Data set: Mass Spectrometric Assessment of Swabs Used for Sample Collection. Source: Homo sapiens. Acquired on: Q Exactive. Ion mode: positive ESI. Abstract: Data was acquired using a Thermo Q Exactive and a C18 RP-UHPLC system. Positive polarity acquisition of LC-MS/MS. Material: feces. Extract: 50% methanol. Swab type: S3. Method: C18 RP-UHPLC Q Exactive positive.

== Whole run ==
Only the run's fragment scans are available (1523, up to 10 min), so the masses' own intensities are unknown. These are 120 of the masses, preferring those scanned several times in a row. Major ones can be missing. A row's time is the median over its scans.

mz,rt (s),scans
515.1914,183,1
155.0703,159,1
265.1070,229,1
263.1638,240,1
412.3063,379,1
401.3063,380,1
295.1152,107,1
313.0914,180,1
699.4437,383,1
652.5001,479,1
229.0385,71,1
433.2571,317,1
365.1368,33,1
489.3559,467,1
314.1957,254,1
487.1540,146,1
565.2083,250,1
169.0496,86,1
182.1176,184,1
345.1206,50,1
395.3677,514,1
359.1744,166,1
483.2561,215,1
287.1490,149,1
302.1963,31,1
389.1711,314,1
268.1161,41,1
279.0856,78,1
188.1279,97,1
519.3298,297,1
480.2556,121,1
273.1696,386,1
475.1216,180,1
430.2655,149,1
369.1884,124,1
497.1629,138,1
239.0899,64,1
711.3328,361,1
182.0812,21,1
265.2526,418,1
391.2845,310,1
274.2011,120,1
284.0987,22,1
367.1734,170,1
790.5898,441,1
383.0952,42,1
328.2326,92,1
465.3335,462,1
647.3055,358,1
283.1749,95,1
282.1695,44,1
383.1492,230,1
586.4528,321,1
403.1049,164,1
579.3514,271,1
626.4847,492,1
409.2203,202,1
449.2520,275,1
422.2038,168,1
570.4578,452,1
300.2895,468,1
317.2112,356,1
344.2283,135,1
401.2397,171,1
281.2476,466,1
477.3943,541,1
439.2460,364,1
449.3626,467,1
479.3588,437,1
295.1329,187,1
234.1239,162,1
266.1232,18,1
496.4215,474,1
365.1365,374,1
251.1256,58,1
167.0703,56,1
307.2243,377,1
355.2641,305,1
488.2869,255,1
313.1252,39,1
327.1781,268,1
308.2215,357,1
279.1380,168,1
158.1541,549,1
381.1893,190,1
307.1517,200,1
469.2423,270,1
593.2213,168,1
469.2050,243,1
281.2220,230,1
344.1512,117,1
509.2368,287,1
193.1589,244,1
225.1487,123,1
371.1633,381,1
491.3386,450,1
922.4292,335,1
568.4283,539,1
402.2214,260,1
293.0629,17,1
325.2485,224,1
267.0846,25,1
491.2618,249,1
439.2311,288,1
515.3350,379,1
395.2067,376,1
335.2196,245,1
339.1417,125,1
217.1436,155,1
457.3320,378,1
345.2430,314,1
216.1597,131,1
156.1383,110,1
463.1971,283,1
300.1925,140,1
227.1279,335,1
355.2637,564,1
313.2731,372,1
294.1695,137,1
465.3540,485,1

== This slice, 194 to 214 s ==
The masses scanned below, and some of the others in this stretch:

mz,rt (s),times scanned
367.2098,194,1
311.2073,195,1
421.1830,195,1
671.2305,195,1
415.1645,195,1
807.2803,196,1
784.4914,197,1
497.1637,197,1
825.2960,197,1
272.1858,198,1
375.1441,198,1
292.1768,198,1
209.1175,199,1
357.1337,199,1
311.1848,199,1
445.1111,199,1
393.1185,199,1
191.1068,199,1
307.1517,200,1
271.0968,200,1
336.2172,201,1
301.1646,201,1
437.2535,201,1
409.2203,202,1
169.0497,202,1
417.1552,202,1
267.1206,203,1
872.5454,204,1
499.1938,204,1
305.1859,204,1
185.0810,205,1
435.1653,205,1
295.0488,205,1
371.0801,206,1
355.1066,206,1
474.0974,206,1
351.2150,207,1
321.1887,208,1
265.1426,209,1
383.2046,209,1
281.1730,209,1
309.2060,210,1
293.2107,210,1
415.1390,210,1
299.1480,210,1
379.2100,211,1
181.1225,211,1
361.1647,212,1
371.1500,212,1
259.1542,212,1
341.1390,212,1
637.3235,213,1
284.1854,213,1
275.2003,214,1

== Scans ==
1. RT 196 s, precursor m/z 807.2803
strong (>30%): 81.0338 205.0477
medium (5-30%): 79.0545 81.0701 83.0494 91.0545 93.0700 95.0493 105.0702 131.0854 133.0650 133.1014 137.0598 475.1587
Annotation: By mass alone: 133.1014 C10H13+, 131.0854 C10H11+, 105.0702 C8H9+, 95.0493 C6H7O+, 93.0700 C7H9+, 91.0545 C7H7+, 83.0494 C5H7O+, 81.0701 C6H9+, 81.0338 C5H5O+, 79.0545 C6H7+. Formula: undetermined. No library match.

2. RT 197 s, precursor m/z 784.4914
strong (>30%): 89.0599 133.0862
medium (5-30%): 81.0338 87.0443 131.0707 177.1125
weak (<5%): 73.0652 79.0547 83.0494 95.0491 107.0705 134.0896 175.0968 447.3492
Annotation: Likely HO-PEG17-OH, OCCOCCOCCOCCOCCOCCOCCOCCOCCOCCOCCOCCOCCOCCOCCOCCOCCO (C34H70O18, [M+NH4]+).
Chance of each structure for C34H70O18 [M+NH4]+:
  HO-PEG17-OH, OCCOCCOCCOCCOCCOCCOCCOCCOCCOCCOCCOCCOCCOCCOCCOCCOCCO: 0.87
  something else: 0.13
Assigned peaks:
  m/z 81.0338 C5H5O+
  m/z 87.0443 C4H7O2+
  m/z 89.0599 C4H9O2+ from *CCOCCO
  m/z 131.0707 C6H11O3+
  m/z 133.0862 C6H13O3+ from *CCOCCOCCO
  m/z 177.1125 C8H17O4+ from *CCOCCOCCOCCO

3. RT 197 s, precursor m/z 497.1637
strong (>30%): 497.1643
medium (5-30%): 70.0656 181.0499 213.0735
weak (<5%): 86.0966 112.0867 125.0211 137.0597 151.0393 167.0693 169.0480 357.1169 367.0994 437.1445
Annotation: Precursor loses C2H4O2 to 437.1445. By mass alone: 112.0867 C5H10N3+, 86.0966 C5H12N+, 70.0656 C4H8N+. Formula: undetermined. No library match.

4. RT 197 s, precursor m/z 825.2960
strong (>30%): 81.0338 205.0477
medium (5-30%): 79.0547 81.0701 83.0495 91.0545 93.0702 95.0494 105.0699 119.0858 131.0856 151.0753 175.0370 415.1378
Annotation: By mass alone: 131.0856 C10H11+, 119.0858 C9H11+, 105.0699 C8H9+, 95.0494 C6H7O+, 93.0702 C7H9+, 91.0545 C7H7+, 83.0495 C5H7O+, 81.0701 C6H9+, 81.0338 C5H5O+, 79.0547 C6H7+. Formula: undetermined. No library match.

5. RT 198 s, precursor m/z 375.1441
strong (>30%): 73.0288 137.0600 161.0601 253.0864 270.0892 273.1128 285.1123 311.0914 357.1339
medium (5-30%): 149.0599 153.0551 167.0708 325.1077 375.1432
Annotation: The ion is C20H23O7+.
Assigned peaks:
  m/z 73.0288 C3H5O2+
  m/z 137.0600 C8H9O2+
  m/z 149.0599 C9H9O2+
  m/z 153.0551 C8H9O3+
  m/z 161.0601 C10H9O2+
  m/z 167.0708 C9H11O3+
  m/z 253.0864 C16H13O3+
  m/z 270.0892 C16H14O4+•
  m/z 273.1128 C16H17O4+
  m/z 285.1123 C17H17O4+ (C3H6O3 lost)
  m/z 311.0914 C18H15O5+
  m/z 325.1077 C19H17O5+
  m/z 357.1339 C20H21O6+ (H2O lost)
  m/z 375.1432 C20H23O7+ precursor

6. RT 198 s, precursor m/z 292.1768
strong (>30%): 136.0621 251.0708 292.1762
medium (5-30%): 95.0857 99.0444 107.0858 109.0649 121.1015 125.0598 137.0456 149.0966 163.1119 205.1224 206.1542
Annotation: By mass alone: 136.0621 C5H6N5+, 121.1015 C9H13+, 107.0858 C8H11+, 99.0444 C5H7O2+, 95.0857 C7H11+. Formula: undetermined. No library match.

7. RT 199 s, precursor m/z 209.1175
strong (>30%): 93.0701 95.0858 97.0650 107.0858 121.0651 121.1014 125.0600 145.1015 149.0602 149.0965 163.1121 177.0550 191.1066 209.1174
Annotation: The ion is C12H17O3+.
Assigned peaks:
  m/z 93.0701 C7H9+
  m/z 95.0858 C7H11+
  m/z 97.0650 C6H9O+
  m/z 107.0858 C8H11+
  m/z 121.0651 C8H9O+ (C4H8O2 lost)
  m/z 121.1014 C9H13+ (C3H4O3 lost)
  m/z 125.0600 C7H9O2+ (C5H8O lost)
  m/z 145.1015 C11H13+ (CH2O2 + H2O lost)
  m/z 149.0602 C9H9O2+ (C3H8O lost)
  m/z 149.0965 C10H13O+ (C2H4O2 lost)
  m/z 163.1121 C11H15O+ (CH2O2 lost)
  m/z 191.1066 C12H15O2+ (H2O lost)
  m/z 209.1174 C12H17O3+ precursor

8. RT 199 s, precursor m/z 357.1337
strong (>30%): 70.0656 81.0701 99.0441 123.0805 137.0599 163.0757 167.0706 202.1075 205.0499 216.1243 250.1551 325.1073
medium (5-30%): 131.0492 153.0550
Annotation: Precursor loses CH4O to 325.1073. By mass alone: 153.0550 C8H9O3+, 123.0805 C8H11O+, 99.0441 C5H7O2+, 81.0701 C6H9+, 70.0656 C4H8N+. Formula: undetermined. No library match.

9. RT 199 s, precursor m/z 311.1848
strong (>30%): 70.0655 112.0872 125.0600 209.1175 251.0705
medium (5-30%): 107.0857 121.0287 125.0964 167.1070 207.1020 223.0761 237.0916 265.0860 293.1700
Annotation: By mass alone: 125.0964 C8H13O+, 125.0600 C7H9O2+, 112.0872 C5H10N3+, 107.0857 C8H11+, 70.0655 C4H8N+. Formula: undetermined. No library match.

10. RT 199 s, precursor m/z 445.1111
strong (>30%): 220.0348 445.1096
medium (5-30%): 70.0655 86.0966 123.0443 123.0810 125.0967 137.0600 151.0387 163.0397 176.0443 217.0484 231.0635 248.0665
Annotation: By mass alone: 125.0967 C8H13O+, 123.0810 C8H11O+, 123.0443 C7H7O2+, 86.0966 C5H12N+, 70.0655 C4H8N+. Formula: undetermined. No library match.

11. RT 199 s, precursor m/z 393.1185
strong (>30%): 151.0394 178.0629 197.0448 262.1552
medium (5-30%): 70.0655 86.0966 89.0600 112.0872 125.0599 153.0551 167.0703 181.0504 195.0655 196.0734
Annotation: By mass alone: 153.0551 C8H9O3+, 125.0599 C7H9O2+, 112.0872 C5H10N3+, 89.0600 C4H9O2+, 86.0966 C5H12N+, 70.0655 C4H8N+. Formula: undetermined. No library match.

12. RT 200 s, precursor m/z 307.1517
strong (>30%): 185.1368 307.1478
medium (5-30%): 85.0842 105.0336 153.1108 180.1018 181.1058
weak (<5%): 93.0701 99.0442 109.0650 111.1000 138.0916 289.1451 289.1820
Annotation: By mass alone: 99.0442 C5H7O2+. Candidate ion formulas, none certain: C13H27N2O2S2+, score 0.20. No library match.

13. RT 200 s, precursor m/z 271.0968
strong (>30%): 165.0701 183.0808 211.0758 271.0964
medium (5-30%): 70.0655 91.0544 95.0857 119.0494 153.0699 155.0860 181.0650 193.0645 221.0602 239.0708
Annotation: Precursor loses CH4O to 239.0708, C2H4O2 to 211.0758. By mass alone: 155.0860 C12H11+, 91.0544 C7H7+, 70.0655 C4H8N+. Formula: undetermined. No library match.

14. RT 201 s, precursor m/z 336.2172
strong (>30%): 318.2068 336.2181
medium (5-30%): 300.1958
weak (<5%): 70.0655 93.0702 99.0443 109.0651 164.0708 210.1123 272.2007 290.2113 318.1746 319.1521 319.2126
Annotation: Ion C19H30NO4+, likely [M+H]+ of C19H29NO4; structure open.
Chance of each structure for C19H29NO4 [M+H]+:
  Cinnabaramide A, CCCCCCC1C(=O)NC2(C(O)C3C=CCCC3)C(=O)OC12C: 0.28
  something else: 0.72
Assigned peaks:
  m/z 70.0655 C4H8N+
  m/z 210.1123 C11H16NO3+
  m/z 272.2007 C18H26NO+ (CH2O2 + H2O lost)
  m/z 290.2113 C18H28NO2+ (CH2O2 lost)
  m/z 300.1958 C19H26NO2+ (2 H2O lost)
  m/z 318.2068 C19H28NO3+ (H2O lost)
  m/z 336.2181 C19H30NO4+ precursor

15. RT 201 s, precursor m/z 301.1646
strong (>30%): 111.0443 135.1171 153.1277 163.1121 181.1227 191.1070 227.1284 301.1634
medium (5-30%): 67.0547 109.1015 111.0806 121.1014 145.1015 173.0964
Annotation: Precursor loses C6H12O6 to 121.1014. By mass alone: 163.1121 C11H15O+, 153.1277 C10H17O+, 135.1171 C10H15+, 121.1014 C9H13+, 111.0806 C7H11O+, 111.0443 C6H7O2+, 109.1015 C8H13+, 67.0547 C5H7+. Formula: undetermined. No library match.

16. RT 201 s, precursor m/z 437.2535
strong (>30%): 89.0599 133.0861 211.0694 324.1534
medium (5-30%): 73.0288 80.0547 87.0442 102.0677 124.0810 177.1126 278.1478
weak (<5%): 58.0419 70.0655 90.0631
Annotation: By mass alone: 133.0861 C6H13O3+, 89.0599 C4H9O2+, 87.0442 C4H7O2+, 73.0288 C3H5O2+. Formula: undetermined. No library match.

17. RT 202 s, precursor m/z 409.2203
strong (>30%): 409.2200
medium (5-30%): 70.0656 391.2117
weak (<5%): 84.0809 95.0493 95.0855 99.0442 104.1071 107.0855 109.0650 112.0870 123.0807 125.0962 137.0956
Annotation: By mass alone: 125.0962 C8H13O+, 123.0807 C8H11O+, 112.0870 C5H10N3+, 109.0650 C7H9O+, 107.0855 C8H11+, 104.1071 C5H14NO+, 99.0442 C5H7O2+, 95.0855 C7H11+, 95.0493 C6H7O+, 84.0809 C5H10N+, 70.0656 C4H8N+. Formula: undetermined. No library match.

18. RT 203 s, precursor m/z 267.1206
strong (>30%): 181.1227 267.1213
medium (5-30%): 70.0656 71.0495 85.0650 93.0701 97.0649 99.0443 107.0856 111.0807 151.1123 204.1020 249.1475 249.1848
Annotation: By mass alone: 151.1123 C10H15O+, 111.0807 C7H11O+, 107.0856 C8H11+, 99.0443 C5H7O2+, 97.0649 C6H9O+, 93.0701 C7H9+, 85.0650 C5H9O+, 71.0495 C4H7O+, 70.0656 C4H8N+. Formula: undetermined. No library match.

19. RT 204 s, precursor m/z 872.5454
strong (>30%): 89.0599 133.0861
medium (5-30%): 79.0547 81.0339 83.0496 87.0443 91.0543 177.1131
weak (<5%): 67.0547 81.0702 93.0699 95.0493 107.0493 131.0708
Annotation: [M+NH4]+ of C38H78O20; best candidate, uncertain: OCCOCCOCCOCCOCCOCCOCCOCCOCCOCCOCCOCCOCCOCCOCCOCCOCCOCCOCCO. Class: Organooxygen compounds.
Chance of each structure for C38H78O20 [M+NH4]+:
  OCCOCCOCCOCCOCCOCCOCCOCCOCCOCCOCCOCCOCCOCCOCCOCCOCCOCCOCCO: 0.70
  something else: 0.30
Assigned peaks:
  m/z 79.0547 C6H7+
  m/z 81.0339 C5H5O+
  m/z 81.0702 C6H9+
  m/z 83.0496 C5H7O+
  m/z 87.0443 C4H7O2+
  m/z 89.0599 C4H9O2+
  m/z 91.0543 C7H7+
  m/z 93.0699 C7H9+
  m/z 95.0493 C6H7O+
  m/z 107.0493 C7H7O+
  m/z 131.0708 C6H11O3+
  m/z 133.0861 C6H13O3+
  m/z 177.1131 C8H17O4+

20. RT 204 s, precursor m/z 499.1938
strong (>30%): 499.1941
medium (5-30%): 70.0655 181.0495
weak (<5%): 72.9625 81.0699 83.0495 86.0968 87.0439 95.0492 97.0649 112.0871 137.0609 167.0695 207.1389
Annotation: By mass alone: 112.0871 C5H10N3+, 97.0649 C6H9O+, 95.0492 C6H7O+, 87.0439 C4H7O2+, 86.0968 C5H12N+, 83.0495 C5H7O+, 81.0699 C6H9+, 70.0655 C4H8N+. Candidate ion formulas, none certain: C23H27N6O7+, score 0.11. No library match.

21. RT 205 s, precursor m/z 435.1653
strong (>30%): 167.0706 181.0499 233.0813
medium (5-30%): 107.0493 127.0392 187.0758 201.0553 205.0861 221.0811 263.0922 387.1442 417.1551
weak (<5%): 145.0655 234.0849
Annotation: Ion C22H27O9+, likely [M+H]+ of C22H26O9; structure open.
Chance of each structure for C22H26O9 [M+H]+:
  Ciwujiatone, COc1cc(C(=O)C2COC(c3cc(OC)c(O)c(OC)c3)C2CO)cc(OC)c1O: 0.45
  COc1cc(C2OCC3C2COC3(O)c2cc(OC)c(O)c(OC)c2)cc(OC)c1O (in silico): 0.03
  something else: 0.52
Assigned peaks:
  m/z 107.0493 C7H7O+
  m/z 127.0392 C6H7O3+
  m/z 145.0655 C10H9O+
  m/z 167.0706 C9H11O3+
  m/z 181.0499 C9H9O4+
  m/z 187.0758 C12H11O2+
  m/z 201.0553 C12H9O3+
  m/z 205.0861 C12H13O3+
  m/z 221.0811 C12H13O4+
  m/z 233.0813 C13H13O4+
  m/z 263.0922 C14H15O5+
  m/z 387.1442 C21H23O7+ (CH4O2 lost)
  m/z 417.1551 C22H25O8+ (H2O lost)

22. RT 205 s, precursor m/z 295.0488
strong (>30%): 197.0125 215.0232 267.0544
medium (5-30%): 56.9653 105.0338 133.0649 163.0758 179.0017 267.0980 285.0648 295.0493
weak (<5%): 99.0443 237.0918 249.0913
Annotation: Likely calcium adduct ion: CaC12H15O6+.

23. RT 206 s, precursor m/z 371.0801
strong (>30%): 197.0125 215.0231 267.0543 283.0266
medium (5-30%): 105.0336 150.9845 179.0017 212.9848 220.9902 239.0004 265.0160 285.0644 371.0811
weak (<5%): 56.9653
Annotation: Candidate ion formulas, none certain: C16H19O8S+, score 0.54. Top candidate: [M+H]+ of C16H18O8S. If C16H19O8S+: assigned product ions: 283.0266 C12H11O6S+, 267.0543 C9H15O7S+, 265.0160 C12H9O5S+, 239.0004 C10H7O5S+, 215.0231 C5H11O7S+, 212.9848 C8H5O5S+, 197.0125 C5H9O6S+, 179.0017 C5H7O5S+, 105.0336 C7H5O+. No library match.

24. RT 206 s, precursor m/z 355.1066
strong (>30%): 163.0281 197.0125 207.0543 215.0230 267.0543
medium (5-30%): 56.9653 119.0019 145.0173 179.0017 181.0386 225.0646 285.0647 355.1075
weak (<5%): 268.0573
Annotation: Reads as metal adduct ion.

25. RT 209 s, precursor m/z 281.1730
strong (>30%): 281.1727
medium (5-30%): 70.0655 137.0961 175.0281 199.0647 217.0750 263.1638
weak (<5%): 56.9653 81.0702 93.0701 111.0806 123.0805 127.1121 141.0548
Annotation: Precursor loses H2O to 263.1638. By mass alone: 141.0548 C7H9O3+, 137.0961 C9H13O+, 127.1121 C8H15O+, 123.0805 C8H11O+, 111.0806 C7H11O+, 93.0701 C7H9+, 81.0702 C6H9+, 70.0655 C4H8N+. Formula: undetermined. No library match.

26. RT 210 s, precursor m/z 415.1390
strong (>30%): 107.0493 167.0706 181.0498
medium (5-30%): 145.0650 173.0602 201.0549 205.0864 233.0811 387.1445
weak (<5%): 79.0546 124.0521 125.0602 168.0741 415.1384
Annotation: The ion is C22H23O8+.
Chance of each structure:
  COc1cc(C=C(C=O)C(C=O)=Cc2cc(OC)c(O)c(OC)c2)cc(OC)c1O as [M+H]+: 0.19
  C=C(C(=O)c1cc(OC)c(O)c(OC)c1)C(CO)C(=O)c1cc(OC)c(O)c(OC)c1 as [M+H-H2O]+: 0.07
  COc1cc(C2OC(=O)C3C(c4cc(OC)c(O)c(OC)c4)OCC23)cc(OC)c1O as [M+H-H2O]+ (in silico): 0.04
  something else: 0.70
Assigned peaks:
  m/z 79.0546 C6H7+
  m/z 107.0493 C7H7O+
  m/z 125.0602 C7H9O2+
  m/z 145.0650 C10H9O+
  m/z 167.0706 C9H11O3+
  m/z 173.0602 C11H9O2+
  m/z 181.0498 C9H9O4+
  m/z 201.0549 C12H9O3+
  m/z 205.0864 C12H13O3+
  m/z 233.0811 C13H13O4+
  m/z 387.1445 C21H23O7+ (CO lost)
  m/z 415.1384 C22H23O8+ precursor

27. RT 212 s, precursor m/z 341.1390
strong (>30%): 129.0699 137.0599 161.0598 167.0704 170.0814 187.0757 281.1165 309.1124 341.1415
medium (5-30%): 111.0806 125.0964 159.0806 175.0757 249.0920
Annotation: Precursor loses CH4O to 309.1124. By mass alone: 170.0814 C8H12NO3+, 129.0699 C10H9+, 125.0964 C8H13O+, 111.0806 C7H11O+. Formula: undetermined. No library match.

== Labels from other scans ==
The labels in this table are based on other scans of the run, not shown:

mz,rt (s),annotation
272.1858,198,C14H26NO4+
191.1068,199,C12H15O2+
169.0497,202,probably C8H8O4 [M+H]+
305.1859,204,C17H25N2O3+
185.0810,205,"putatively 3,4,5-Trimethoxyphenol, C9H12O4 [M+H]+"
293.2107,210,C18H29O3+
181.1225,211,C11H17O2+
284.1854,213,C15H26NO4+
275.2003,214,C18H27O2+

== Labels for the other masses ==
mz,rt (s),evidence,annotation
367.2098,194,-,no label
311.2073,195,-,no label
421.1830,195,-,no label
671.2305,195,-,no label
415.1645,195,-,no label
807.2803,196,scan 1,no label
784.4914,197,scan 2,"likely HO-PEG17-OH, C34H70O18 [M+NH4]+, usually a lab contaminant"
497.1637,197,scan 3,no label
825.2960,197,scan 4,no label
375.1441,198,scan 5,C20H23O7+
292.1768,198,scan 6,no label
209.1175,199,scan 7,C12H17O3+
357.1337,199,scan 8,no label
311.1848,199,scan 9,no label
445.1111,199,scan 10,no label
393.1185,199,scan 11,no label
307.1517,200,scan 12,no label
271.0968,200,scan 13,no label
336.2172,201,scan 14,probably C19H29NO4 [M+H]+
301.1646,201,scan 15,no label
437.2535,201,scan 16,no label
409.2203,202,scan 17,no label
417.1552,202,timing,probably [M+H-H2O]+ of the molecule that gives 435.1653 (C22H26O9)
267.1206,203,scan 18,no label
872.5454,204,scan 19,"tentatively OCCOCCOCCOCCOCCOCCOCCOCCOCCOCCOCCOCCOCCOCCOCCOCCOCCOCCOCCO, C38H78O20 [M+NH4]+, usually a lab contaminant"
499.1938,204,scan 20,no label
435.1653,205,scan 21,probably C22H26O9 [M+H]+
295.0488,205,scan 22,probably a calcium adduct ion
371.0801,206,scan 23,no label
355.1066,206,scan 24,probably a metal adduct ion
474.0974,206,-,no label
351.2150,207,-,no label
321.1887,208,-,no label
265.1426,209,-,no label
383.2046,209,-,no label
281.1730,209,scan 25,no label
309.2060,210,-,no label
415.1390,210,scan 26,C22H23O8+
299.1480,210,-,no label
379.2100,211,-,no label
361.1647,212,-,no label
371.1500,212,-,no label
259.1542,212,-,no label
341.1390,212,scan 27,no label
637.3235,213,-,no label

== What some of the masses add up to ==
- At 205 s, 2 masses probably come from one molecule, C22H26O9: 435.1653 [M+H]+ and 417.1552 [M+H-H2O]+.